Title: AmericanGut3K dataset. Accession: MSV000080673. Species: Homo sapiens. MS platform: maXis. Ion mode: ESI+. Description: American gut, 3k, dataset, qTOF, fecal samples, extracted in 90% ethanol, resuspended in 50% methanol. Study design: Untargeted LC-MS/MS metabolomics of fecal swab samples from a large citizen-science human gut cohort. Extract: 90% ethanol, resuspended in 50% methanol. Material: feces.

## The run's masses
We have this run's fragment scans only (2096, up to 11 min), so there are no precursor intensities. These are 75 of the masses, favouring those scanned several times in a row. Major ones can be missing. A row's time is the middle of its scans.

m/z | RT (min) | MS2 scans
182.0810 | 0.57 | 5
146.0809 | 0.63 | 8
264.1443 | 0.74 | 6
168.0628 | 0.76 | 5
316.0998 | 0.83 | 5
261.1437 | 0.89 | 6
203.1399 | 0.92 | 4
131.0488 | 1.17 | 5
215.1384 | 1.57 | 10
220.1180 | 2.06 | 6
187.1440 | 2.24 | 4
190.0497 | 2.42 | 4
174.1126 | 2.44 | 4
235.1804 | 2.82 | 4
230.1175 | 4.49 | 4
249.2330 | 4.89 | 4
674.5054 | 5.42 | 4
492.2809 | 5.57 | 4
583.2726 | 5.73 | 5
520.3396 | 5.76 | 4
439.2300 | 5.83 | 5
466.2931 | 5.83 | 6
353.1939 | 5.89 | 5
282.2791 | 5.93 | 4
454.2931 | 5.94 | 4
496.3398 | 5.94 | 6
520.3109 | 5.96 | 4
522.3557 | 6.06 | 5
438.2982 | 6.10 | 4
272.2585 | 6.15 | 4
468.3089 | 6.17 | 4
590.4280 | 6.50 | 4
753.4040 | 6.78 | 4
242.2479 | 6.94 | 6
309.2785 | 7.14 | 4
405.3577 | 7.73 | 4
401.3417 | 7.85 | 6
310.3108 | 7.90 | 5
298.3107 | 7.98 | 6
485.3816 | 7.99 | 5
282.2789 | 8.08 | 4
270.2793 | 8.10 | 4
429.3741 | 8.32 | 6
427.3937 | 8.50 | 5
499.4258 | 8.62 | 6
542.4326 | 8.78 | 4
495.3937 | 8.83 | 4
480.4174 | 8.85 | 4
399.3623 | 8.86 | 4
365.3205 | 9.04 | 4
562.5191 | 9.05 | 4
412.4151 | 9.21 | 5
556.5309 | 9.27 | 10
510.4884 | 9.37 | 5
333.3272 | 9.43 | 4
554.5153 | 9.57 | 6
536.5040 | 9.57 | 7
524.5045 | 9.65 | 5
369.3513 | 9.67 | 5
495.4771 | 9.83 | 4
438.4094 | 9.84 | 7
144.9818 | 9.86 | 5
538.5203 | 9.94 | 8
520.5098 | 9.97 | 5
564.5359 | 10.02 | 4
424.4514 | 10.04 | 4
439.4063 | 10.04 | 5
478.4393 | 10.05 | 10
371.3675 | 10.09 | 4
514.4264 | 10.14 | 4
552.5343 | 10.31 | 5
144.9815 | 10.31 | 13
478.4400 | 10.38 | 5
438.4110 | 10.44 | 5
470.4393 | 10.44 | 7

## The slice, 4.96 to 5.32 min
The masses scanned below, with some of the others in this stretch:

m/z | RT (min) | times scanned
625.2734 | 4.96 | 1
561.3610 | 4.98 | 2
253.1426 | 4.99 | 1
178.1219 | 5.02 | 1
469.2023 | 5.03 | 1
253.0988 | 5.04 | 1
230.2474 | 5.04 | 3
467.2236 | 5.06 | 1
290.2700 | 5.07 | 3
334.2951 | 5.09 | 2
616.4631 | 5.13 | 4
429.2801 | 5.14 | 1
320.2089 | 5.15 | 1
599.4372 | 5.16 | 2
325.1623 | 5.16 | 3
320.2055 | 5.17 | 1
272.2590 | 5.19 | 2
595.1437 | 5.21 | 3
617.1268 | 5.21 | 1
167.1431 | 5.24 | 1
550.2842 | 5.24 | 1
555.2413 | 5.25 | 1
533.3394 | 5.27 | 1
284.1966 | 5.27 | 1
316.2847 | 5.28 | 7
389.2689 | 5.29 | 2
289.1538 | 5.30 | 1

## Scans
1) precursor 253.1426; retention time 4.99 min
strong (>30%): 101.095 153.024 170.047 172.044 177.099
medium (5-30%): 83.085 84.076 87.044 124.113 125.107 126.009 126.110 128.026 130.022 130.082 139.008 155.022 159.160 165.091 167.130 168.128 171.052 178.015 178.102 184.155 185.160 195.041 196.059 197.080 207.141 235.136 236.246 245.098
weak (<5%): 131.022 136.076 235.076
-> Fragments with one fitting formula: 165.091 C10H13O2+, 159.160 C7H19N4+, 125.107 C7H13N2+, 101.095 C6H13O+, 87.044 C4H7O2+.

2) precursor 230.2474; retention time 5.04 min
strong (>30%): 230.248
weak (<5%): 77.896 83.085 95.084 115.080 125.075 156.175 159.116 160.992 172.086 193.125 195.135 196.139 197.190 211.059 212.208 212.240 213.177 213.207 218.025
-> Tentative composition C14H32NO+. This scan alone may not settle the call.

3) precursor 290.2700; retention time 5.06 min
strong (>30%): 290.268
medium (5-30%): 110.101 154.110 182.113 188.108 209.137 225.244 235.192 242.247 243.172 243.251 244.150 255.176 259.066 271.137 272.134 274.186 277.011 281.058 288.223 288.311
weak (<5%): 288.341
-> Tentative composition C16H36NO3+. This scan alone may not settle the call.

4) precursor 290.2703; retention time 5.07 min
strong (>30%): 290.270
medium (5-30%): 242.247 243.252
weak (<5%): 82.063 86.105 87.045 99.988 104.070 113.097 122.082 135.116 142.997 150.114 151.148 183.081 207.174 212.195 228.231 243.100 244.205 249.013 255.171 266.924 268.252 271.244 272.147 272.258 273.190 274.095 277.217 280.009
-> Neutral losses: H2O to 272.258.

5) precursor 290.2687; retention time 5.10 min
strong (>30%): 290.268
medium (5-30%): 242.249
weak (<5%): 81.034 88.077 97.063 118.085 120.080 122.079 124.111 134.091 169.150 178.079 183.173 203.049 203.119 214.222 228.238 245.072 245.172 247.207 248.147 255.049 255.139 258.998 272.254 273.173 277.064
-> Composition C16H36NO3+; not identified further. This scan alone may not settle the call.

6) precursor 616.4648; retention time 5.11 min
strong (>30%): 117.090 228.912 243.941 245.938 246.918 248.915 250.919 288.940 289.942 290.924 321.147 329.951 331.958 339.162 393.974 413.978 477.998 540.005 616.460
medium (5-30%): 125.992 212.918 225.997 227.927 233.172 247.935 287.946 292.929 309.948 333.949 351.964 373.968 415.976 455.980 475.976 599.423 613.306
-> Tentative composition C30H66NO11+. This scan alone may not settle the call. Some main peaks are unassigned, so the spectrum may be mixed.

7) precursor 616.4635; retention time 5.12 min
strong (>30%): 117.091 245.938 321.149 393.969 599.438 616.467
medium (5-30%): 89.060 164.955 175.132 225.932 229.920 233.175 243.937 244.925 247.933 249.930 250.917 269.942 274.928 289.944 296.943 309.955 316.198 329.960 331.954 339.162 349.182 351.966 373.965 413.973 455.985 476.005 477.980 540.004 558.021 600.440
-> Fragments with one fitting formula: 117.091 C6H13O2+, 89.060 C4H9O2+.

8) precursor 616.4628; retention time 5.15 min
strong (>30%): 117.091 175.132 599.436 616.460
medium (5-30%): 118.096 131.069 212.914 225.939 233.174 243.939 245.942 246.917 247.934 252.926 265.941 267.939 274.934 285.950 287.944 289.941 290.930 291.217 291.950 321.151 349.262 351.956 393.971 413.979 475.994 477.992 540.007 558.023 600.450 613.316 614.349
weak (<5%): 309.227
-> Tentative composition C30H66NO11+.

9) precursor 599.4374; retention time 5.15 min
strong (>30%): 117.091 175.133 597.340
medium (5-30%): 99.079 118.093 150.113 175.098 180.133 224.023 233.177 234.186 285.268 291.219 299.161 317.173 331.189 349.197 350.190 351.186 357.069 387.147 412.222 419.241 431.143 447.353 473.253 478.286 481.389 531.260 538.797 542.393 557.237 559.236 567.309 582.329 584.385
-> Likely PPG (10), CC(O)COC(C)COC(C)COC(C)COC(C)COC(C)COC(C)COC(C)COC(C)COC(C)CO (C30H62O11, [M+H]+). Estimated probability 0.79.
Chance of each structure for C30H62O11 [M+H]+: 0.79 PPG (10), CC(O)COC(C)COC(C)COC(C)COC(C)COC(C)COC(C)COC(C)COC(C)COC(C)CO | 0.06 CC(O)COC(C)COC(C)COC(C)COC(C)COCC(C)OCC(C)OCC(C)OCC(C)OCC(C)O | 0.15 something else
Peaks: 99.079: C6H11O+ | 117.091: C6H13O2+ | 175.133: C9H19O3+ | 317.173: C19H25O4+

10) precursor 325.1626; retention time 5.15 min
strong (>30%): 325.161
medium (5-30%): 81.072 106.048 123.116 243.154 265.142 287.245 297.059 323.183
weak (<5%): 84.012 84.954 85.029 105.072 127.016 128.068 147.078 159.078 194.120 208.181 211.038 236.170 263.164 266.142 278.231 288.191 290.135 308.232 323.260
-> Tentative composition C15H26NaO6+. This scan alone may not settle the call.

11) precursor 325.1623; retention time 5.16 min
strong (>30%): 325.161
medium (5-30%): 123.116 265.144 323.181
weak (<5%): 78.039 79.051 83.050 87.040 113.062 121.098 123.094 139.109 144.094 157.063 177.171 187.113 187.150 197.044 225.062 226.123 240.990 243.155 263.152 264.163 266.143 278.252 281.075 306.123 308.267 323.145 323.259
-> Tentative composition C15H26NaO6+.

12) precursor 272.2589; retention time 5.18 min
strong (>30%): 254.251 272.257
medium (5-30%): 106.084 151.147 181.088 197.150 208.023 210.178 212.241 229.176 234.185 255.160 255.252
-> Tentative composition C16H34NO2+. This scan alone may not settle the call.

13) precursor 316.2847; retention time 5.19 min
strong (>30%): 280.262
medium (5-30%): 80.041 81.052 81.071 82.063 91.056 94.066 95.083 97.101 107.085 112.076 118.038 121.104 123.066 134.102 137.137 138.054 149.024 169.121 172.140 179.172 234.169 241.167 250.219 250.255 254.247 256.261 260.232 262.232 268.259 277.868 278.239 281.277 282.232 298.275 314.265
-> Likely formula C18H37NO3 ([M+H]+, ion C18H38NO3+). Estimated probability 0.78.
Peaks: 94.066: C6H8N+ | 97.101: C7H13+ | 107.085: C8H11+ | 112.076: C6H10NO+ | 254.247: C16H32NO+ | 280.262: C18H34NO+

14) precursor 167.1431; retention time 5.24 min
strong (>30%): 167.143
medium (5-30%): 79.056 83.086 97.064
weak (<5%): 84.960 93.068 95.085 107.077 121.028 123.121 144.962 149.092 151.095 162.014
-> Likely formula C11H18O ([M+H]+, ion C11H19O+).

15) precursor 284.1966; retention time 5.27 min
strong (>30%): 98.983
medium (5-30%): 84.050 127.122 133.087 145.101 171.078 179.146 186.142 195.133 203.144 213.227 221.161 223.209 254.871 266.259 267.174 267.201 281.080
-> Fragments with one fitting formula: 145.101 C11H13+, 127.122 C7H15N2+.

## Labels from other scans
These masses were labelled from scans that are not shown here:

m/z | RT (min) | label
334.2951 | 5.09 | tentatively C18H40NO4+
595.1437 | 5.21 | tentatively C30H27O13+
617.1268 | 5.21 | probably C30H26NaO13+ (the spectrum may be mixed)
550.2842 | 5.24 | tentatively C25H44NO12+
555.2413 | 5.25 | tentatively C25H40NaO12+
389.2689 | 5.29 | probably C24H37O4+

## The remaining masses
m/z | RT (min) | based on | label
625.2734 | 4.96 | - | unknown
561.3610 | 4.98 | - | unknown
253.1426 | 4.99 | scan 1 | unknown
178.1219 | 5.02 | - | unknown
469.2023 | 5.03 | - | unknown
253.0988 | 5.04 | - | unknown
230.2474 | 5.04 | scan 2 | tentatively C14H32NO+
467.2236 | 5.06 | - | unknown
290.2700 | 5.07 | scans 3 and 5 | tentatively C16H36NO3+
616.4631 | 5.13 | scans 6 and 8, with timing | probably [M+NH4]+ of the molecule that gives 599.4372 (likely PPG (10)), usually a lab contaminant
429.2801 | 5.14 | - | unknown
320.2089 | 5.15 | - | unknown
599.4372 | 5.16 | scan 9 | likely PPG (10), C30H62O11 [M+H]+, usually a lab contaminant
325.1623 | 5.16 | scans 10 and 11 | tentatively C15H26NaO6+
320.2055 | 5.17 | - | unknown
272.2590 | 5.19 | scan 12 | tentatively C16H34NO2+
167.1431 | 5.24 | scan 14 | probably C11H18O [M+H]+
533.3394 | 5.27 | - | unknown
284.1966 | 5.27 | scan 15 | unknown
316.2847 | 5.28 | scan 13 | probably C18H37NO3 [M+H]+
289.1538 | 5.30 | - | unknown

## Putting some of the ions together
- At 5.16 min, 2 masses probably come from one molecule, likely PPG (10) (C30H62O11), usually a lab contaminant: 599.4372 [M+H]+ and 616.4631 [M+NH4]+.